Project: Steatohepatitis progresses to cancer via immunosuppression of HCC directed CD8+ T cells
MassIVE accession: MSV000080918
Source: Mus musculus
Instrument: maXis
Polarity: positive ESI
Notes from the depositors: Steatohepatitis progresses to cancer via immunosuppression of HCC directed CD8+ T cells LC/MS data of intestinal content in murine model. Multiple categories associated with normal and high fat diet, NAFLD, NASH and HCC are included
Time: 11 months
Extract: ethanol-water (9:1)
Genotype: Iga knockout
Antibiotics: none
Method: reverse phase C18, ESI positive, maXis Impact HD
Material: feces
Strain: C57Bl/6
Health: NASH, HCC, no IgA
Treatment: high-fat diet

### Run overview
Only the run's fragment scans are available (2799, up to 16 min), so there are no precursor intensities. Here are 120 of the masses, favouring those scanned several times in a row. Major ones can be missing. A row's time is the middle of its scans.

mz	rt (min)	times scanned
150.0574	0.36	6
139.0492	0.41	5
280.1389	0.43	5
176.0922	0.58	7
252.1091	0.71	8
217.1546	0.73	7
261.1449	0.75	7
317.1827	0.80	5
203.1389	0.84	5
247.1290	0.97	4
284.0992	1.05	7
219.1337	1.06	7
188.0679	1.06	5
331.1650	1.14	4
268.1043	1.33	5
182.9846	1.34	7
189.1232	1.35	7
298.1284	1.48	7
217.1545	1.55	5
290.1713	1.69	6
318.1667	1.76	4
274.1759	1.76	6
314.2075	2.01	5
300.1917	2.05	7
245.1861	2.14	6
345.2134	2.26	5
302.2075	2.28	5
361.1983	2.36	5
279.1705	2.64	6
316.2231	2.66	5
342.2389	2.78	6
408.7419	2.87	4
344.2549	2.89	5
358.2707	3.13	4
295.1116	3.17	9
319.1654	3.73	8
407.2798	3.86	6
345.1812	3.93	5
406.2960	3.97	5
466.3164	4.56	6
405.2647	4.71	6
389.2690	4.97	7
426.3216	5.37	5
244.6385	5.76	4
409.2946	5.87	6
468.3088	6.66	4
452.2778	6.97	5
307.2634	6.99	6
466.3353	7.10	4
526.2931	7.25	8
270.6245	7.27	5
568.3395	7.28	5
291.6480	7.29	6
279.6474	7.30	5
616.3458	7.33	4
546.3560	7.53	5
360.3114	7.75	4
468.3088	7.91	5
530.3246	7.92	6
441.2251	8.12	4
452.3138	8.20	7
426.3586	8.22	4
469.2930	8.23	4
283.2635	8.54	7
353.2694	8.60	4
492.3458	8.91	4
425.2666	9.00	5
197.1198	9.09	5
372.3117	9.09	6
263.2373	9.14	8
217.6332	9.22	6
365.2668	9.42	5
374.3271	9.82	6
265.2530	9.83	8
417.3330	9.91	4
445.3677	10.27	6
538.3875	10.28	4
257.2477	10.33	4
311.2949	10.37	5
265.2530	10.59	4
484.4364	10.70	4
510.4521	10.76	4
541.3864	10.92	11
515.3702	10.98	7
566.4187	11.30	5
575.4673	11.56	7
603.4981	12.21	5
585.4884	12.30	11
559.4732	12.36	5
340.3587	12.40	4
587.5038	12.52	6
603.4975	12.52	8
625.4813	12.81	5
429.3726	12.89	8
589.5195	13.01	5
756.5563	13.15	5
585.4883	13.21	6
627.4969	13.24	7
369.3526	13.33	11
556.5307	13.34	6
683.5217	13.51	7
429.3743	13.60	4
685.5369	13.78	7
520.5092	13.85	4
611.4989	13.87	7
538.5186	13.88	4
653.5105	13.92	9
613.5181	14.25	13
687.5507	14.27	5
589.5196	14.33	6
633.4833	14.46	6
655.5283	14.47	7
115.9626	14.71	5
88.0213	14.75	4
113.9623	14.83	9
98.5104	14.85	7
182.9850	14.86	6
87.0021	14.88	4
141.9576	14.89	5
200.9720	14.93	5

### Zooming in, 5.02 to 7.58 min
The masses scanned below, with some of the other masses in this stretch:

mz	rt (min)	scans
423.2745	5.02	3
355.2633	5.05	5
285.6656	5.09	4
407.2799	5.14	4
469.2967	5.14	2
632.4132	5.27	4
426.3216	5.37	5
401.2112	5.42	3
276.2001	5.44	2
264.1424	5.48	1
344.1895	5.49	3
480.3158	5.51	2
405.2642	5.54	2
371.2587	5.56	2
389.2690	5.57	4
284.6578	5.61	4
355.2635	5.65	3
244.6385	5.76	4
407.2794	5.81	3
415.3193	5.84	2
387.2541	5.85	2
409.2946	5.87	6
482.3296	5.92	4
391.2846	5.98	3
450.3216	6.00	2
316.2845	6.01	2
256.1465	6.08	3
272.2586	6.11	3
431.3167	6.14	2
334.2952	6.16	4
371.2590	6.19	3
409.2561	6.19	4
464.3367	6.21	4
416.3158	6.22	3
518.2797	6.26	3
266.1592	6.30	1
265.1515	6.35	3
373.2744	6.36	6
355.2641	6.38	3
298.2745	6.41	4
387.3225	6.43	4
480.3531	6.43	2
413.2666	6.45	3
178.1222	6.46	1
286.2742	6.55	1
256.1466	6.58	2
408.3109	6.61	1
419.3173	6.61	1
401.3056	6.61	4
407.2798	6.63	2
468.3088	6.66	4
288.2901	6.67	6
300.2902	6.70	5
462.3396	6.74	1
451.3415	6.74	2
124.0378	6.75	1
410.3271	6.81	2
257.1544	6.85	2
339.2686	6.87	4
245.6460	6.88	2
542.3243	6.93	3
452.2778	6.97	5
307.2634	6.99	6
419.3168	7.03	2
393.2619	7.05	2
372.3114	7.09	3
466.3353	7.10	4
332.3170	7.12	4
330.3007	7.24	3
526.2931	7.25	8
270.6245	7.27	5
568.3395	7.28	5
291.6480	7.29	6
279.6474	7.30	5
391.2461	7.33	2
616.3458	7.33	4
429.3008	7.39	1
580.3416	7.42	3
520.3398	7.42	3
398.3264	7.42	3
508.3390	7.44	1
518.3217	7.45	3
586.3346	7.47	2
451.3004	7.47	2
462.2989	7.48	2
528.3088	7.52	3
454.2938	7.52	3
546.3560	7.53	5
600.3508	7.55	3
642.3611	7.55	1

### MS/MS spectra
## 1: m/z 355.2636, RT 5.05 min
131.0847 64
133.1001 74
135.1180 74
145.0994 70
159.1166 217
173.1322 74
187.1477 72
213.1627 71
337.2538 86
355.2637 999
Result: The ion is C24H35O2+.
Peak formulas, by exact mass:
131.0847 C10H11+
133.1001 C10H13+
159.1166 C12H15+
173.1322 C13H17+
187.1477 C14H19+
213.1627 C16H21+
355.2637 C24H35O2+ precursor

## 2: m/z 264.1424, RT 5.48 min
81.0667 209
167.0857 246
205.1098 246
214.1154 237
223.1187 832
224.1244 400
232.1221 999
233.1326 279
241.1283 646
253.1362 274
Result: No confident formula. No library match.

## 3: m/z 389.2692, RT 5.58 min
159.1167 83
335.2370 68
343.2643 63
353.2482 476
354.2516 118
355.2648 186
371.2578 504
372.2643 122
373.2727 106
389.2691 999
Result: The ion is C24H37O4+.
Peak formulas, by exact mass:
159.1167 C12H15+
335.2370 C24H31O+ loss of 3 H2O
353.2482 C24H33O2+ loss of 2 H2O
371.2578 C24H35O3+ loss of H2O
372.2643 C24H36O3+•
389.2691 C24H37O4+ precursor

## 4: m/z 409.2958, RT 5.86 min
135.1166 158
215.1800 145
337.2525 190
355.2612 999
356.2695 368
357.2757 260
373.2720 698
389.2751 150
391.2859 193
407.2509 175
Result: The ion is C24H41O5+.
Ranked candidates for C24H40O5 [M+H]+:
Muricholic acid, CC(CCC(=O)O)C1CCC2C3C(O)C(O)C4CC(O)CCC4(C)C3CCC12C: 10%
1,3,12-Trihydroxycholan-24-oic acid, CC(CCC(=O)O)C1CCC2C3CCC4CC(O)CC(O)C4(C)C3CC(O)C12C: 4%
cholic acid, CC(CCC(=O)O)C1CCC2C3C(O)CC4CC(O)CCC4(C)C3CC(O)C12C: 4%
other: 82%
Peak formulas, by exact mass:
135.1166 C10H15+
337.2525 C24H33O+
355.2612 C24H35O2+ loss of 3 H2O
356.2695 C24H36O2+•
373.2720 C24H37O3+ loss of 2 H2O

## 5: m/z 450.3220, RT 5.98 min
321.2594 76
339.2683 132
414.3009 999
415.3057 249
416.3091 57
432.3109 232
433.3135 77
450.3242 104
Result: [M+H]+, C26H43NO5, CC(CCC(=O)NCC(=O)O)C1CCC2C3C(O)CC4CC(O)CCC4(C)C3CCC12C, Glycoursodeoxycholic acid [level 2] Alternative with the same formula: Glycohyodeoxycholic acid (CC(CCC(=O)NCC(=O)O)C1CCC2C3CC(O)C4CC(O)CCC4(C)C3CCC12C).
Peak formulas, by exact mass:
339.2683 C24H35O+
414.3009 C26H40NO3+ loss of 2 H2O
432.3109 C26H42NO4+ loss of H2O
450.3242 C26H44NO5+ precursor

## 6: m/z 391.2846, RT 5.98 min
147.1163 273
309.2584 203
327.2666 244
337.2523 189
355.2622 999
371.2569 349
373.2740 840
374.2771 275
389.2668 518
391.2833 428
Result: The ion is C24H39O4+. Class: Steroids and steroid derivatives.
Peak formulas, by exact mass:
147.1163 C11H15+
327.2666 C23H35O+ loss of CH2O2 + H2O
337.2523 C24H33O+ loss of 3 H2O
355.2622 C24H35O2+ loss of 2 H2O
373.2740 C24H37O3+ loss of H2O
391.2833 C24H39O4+ precursor

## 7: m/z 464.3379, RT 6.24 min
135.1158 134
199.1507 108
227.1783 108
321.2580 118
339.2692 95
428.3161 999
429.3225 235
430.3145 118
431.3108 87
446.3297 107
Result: The ion is C27H46NO5+. Class: Steroids and steroid derivatives.
Peak formulas, by exact mass:
135.1158 C10H15+
227.1783 C17H23+
321.2580 C24H33+
428.3161 C27H42NO3+ loss of 2 H2O
429.3225 C27H43NO3+•

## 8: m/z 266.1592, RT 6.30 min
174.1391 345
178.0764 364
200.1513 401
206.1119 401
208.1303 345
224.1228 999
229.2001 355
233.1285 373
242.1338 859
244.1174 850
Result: No confident formula. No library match.

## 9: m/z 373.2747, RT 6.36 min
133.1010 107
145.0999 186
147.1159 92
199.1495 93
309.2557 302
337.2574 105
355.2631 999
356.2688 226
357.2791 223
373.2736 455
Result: The ion is C24H37O3+.
Peak formulas, by exact mass:
133.1010 C10H13+
145.0999 C11H13+
147.1159 C11H15+
309.2557 C23H33+ loss of CH2O2 + H2O
355.2631 C24H35O2+ loss of H2O
373.2736 C24H37O3+ precursor

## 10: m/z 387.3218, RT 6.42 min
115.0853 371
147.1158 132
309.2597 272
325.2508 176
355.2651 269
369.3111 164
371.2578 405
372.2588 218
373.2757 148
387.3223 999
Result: Tentative composition C21H43N2O4+.

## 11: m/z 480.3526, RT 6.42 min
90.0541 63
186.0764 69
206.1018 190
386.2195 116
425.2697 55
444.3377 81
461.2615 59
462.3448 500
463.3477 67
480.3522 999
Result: Tentative composition C24H50NO8+. A better scan would help confirm this.

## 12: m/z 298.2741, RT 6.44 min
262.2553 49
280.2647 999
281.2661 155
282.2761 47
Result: The ion is C18H36NO2+. A better scan would help confirm this.

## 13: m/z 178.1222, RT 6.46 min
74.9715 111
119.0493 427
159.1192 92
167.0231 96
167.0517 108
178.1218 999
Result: Tentative composition C11H16NO+.
Peak formulas, by exact mass:
119.0493 C8H7O+ loss of C3H9N
178.1218 C11H16NO+ precursor

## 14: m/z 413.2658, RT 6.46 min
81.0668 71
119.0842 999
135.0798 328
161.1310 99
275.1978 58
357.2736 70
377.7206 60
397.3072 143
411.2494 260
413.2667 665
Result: Tentative composition C24H38NaO4+.
Peak formulas, by exact mass:
119.0842 C9H11+
135.0798 C9H11O+
161.1310 C12H17+
275.1978 C16H28NaO2+
357.2736 C22H38NaO2+ loss of C2O2
413.2667 C24H38NaO4+ precursor

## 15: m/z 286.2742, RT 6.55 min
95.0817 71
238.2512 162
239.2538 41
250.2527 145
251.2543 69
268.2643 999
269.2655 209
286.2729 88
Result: The ion is C17H36NO2+. A better scan would help confirm this.

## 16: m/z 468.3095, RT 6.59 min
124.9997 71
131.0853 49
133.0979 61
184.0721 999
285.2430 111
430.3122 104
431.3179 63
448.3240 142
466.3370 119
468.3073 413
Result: The ion is C22H47NO7P+.
Peak formulas, by exact mass:
124.9997 C2H6O4P+
131.0853 C10H11+
184.0721 C5H15NO4P+
285.2430 C20H31N+•
468.3073 C22H47NO7P+ precursor

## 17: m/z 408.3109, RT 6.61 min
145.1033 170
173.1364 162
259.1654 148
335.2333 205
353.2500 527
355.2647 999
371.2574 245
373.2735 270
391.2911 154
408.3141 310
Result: The ion is C24H42NO4+.

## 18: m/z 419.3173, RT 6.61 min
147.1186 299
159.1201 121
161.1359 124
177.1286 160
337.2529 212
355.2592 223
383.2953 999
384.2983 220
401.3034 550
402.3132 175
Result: The ion is C26H43O4+. A better scan would help confirm this.

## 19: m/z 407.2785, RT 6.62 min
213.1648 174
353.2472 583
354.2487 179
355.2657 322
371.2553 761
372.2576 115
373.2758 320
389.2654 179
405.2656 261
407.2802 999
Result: C24H39O5+; most likely C24H38O5 as [M+H]+. No structure assigned.

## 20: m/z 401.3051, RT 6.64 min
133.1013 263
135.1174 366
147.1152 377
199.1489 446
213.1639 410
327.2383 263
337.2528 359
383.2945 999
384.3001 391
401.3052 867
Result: The ion is C26H41O3+.

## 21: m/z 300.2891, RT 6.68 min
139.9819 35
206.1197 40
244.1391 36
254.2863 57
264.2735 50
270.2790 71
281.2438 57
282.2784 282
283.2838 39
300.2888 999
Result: The ion is C18H38NO2+.

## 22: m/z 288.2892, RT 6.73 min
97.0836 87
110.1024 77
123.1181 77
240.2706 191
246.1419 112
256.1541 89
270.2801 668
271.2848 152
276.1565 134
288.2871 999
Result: Tentative composition C17H38NO2+.

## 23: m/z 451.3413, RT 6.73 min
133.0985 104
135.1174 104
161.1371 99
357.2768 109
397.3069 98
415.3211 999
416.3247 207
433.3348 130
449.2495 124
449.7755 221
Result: C27H47O5+; most likely C27H46O5 as [M+H]+. No structure assigned.
Peak formulas, by exact mass:
357.2768 C24H37O2+
397.3069 C27H41O2+ loss of 3 H2O
415.3211 C27H43O3+ loss of 2 H2O

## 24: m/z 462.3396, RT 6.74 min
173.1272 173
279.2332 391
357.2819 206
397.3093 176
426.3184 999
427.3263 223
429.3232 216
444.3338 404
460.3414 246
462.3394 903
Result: Precursor loses 2 H2O to 426.3184. No confident formula. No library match.

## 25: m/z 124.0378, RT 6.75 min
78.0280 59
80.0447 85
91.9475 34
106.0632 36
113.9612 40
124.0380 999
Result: Likely inorganic or metal-containing ion. A better scan would help confirm this.

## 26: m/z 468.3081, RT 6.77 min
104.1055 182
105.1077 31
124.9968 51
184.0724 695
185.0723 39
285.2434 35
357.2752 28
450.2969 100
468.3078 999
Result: Lipid: LPC 14:0 (C22H46NO7P, [M+H]+). The spectrum gives chain length, not branching or attachment site.
Peak formulas, by exact mass:
184.0724 C5H15NO4P+
450.2969 C22H45NO6P+ loss of H2O
468.3078 C22H47NO7P+ precursor

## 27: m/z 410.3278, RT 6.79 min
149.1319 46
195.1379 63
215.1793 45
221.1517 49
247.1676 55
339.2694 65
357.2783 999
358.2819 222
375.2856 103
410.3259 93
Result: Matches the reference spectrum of Deoxycholic acid. Formula C24H40O4, ion [M+NH4]+, structure CC(CCC(=O)O)C1CCC2C3CCC4CC(O)CCC4(C)C3CC(O)C12C. The isomer ChenoDeoxyCholic acid (CC(CCC(=O)O)C1CCC2C3C(O)CC4CC(O)CCC4(C)C3CCC12C) fits about as well.
Peak formulas, by exact mass:
149.1319 C11H17+
195.1379 C12H19O2+
215.1793 C16H23+
221.1517 C14H21O2+
357.2783 C24H37O2+ loss of 2 H2O + NH3
410.3259 C24H44NO4+ precursor

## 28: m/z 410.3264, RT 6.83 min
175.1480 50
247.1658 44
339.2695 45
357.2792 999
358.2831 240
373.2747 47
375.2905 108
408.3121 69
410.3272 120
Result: [M+NH4]+ of C24H40O4; probably ChenoDeoxyCholic acid, CC(CCC(=O)O)C1CCC2C3C(O)CC4CC(O)CCC4(C)C3CCC12C or a near isomer.
Peak formulas, by exact mass:
175.1480 C13H19+
357.2792 C24H37O2+ loss of 2 H2O + NH3
410.3272 C24H44NO4+ precursor

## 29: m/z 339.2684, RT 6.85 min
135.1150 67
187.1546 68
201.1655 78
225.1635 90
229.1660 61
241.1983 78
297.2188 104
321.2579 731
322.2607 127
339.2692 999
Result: Tentative composition C24H35O+.
Ranked candidates for C24H34O [M+H]+:
CC=C=C(C)C1CCC2C3CC=C4CC(=O)CCC4(C)C3CCC12C: 7%
CC12CCC3C(CCC4CC(=C5C=CC=C5)CCC43C)C1CCC2O: 4%
other: 89%
Peak formulas, by exact mass:
225.1635 C17H21+
297.2188 C21H29O+ loss of C3H6
321.2579 C24H33+ loss of H2O
339.2692 C24H35O+ precursor

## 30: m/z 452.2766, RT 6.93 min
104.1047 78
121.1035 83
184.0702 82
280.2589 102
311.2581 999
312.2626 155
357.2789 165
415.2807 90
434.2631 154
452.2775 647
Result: The ion is C21H43NO7P+. Class: Glycerophospholipids.
Peak formulas, by exact mass:
311.2581 C19H35O3+
434.2631 C21H41NO6P+ loss of H2O
452.2775 C21H43NO7P+ precursor

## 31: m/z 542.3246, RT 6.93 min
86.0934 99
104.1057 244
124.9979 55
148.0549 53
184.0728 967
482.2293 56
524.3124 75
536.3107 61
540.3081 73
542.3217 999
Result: [M+H]+ of LPC 20:5, C28H48NO7P (rule-based lipid annotation). Double-bond position and branching are not determined.
Peak formulas, by exact mass:
104.1057 C5H14NO+
184.0728 C5H15NO4P+
524.3124 C28H47NO6P+ loss of H2O
542.3217 C28H49NO7P+ precursor

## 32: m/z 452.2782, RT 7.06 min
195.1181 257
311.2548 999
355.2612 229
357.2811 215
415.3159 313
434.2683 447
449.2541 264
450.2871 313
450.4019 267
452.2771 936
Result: LPE 16:1, C21H42NO7P, [M+H]+; lysophosphatidylethanolamine by its class-specific fragments.
Peak formulas, by exact mass:
355.2612 C17H40O5P+ loss of C4H3NO2
452.2771 C21H43NO7P+ precursor

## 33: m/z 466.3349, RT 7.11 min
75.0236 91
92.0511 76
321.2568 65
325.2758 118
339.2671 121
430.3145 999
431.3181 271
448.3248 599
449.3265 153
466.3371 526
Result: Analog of Deoxycholyl 3-(Methylthio)propylamine (CSCCCNC(=O)CCC(C)C1CCC2C3CCC4CC(O)CCC4(C)C3CC(O)C12C); mass difference -14.0157, -CH2. Formula C27H47NO3S, [M+H]+. The link is tentative.
Peak formulas, by exact mass:
321.2568 C24H33+
339.2671 C24H35O+
430.3145 C27H44NOS+ loss of 2 H2O
448.3248 C27H46NO2S+ loss of H2O

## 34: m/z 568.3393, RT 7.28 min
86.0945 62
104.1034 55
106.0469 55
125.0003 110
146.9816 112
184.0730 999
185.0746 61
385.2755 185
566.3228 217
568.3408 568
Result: The ion is C30H51NO7P+. Class: Glycerophospholipids.
Peak formulas, by exact mass:
125.0003 C2H6O4P+
184.0730 C5H15NO4P+
385.2755 C28H35N+•
568.3408 C30H51NO7P+ precursor

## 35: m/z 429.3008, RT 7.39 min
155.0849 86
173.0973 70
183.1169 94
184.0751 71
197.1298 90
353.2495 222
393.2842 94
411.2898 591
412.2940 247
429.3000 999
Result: The ion is C27H41O4+.
Peak formulas, by exact mass:
155.0849 C12H11+
183.1169 C14H15+
411.2898 C27H39O3+ loss of H2O
429.3000 C27H41O4+ precursor

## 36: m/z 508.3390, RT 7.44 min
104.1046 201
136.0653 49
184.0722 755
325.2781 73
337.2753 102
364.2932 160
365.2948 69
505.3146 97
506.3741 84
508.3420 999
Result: No confident formula. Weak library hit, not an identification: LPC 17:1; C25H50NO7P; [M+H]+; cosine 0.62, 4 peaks.

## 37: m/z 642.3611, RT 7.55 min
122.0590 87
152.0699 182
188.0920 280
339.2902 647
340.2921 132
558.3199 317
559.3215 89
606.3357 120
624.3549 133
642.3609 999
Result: Precursor loses 2 H2O to 606.3357. No confident formula. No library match.

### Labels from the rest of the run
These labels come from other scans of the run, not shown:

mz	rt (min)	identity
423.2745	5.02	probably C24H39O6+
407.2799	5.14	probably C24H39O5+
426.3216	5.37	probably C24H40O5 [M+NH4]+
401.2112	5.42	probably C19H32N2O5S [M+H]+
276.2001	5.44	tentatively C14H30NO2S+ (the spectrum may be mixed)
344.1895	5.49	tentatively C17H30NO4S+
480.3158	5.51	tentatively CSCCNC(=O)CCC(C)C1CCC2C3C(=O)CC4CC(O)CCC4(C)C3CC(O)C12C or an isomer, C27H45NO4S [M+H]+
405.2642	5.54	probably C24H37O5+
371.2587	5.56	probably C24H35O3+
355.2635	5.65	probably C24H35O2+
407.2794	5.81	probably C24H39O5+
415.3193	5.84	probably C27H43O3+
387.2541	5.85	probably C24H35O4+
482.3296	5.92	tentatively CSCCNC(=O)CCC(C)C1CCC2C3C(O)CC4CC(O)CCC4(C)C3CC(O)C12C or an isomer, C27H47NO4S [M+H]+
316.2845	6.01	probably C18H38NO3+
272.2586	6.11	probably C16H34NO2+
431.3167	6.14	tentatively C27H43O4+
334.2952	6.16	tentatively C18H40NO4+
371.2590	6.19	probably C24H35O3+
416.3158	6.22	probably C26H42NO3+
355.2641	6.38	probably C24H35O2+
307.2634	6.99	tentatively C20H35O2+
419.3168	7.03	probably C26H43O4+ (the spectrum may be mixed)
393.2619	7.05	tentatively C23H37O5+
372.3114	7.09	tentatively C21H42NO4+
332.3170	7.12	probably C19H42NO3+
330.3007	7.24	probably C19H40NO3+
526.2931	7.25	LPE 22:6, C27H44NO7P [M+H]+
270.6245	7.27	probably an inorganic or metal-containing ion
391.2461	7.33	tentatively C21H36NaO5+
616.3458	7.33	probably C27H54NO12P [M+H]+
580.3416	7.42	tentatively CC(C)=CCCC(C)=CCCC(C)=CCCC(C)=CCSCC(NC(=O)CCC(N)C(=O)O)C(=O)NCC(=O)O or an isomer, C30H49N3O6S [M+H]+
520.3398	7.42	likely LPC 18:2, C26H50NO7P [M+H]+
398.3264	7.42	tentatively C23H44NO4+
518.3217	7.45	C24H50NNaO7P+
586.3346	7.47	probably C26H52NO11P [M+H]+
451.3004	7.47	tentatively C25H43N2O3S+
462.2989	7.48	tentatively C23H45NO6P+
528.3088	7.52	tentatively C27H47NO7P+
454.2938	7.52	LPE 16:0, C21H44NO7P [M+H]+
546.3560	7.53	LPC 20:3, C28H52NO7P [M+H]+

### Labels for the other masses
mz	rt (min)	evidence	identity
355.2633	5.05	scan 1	C24H35O2+
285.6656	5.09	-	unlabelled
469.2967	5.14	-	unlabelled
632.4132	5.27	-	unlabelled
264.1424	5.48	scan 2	unlabelled
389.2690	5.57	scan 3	C24H37O4+
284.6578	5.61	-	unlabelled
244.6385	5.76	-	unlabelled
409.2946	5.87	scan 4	C24H41O5+
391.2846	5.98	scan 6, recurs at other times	C24H39O4+ (perhaps background, or a peak's tail)
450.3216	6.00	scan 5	putatively Glycoursodeoxycholic acid or an isomer, C26H43NO5 [M+H]+
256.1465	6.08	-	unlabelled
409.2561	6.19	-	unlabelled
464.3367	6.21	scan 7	C27H46NO5+
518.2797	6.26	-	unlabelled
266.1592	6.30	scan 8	unlabelled
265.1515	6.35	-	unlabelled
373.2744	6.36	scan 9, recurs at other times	C24H37O3+ (perhaps background, or a peak's tail)
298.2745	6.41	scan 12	probably C18H36NO2+
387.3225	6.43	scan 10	tentatively C21H43N2O4+
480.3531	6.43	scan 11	tentatively C24H50NO8+
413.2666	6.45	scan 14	tentatively C24H38NaO4+
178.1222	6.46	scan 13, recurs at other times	tentatively C11H16NO+ (perhaps background, or a peak's tail)
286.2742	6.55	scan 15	probably C17H36NO2+
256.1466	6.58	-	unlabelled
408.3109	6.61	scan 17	probably C24H42NO4+
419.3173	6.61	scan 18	probably C26H43O4+
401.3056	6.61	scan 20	probably C26H41O3+
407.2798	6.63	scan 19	probably C24H38O5 [M+H]+
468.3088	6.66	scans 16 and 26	LPC 14:0, C22H46NO7P [M+H]+
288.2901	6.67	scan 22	tentatively C17H38NO2+
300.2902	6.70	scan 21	probably C18H38NO2+
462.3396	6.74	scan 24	unlabelled
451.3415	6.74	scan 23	probably C27H46O5 [M+H]+
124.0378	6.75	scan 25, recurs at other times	probably an inorganic or metal-containing ion (perhaps background, or a peak's tail)
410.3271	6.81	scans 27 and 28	putatively Deoxycholic acid or an isomer, C24H40O4 [M+NH4]+
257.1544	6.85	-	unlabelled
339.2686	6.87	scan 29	tentatively C24H35O+
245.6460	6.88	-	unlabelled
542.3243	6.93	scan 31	LPC 20:5, C28H48NO7P [M+H]+
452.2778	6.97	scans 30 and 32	LPE 16:1, C21H42NO7P [M+H]+
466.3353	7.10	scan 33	probably C27H47NO3S [M+H]+
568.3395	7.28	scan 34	C30H51NO7P+
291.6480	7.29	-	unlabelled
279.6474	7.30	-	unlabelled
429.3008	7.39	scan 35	C27H41O4+
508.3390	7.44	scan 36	unlabelled
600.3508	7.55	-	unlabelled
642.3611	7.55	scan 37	unlabelled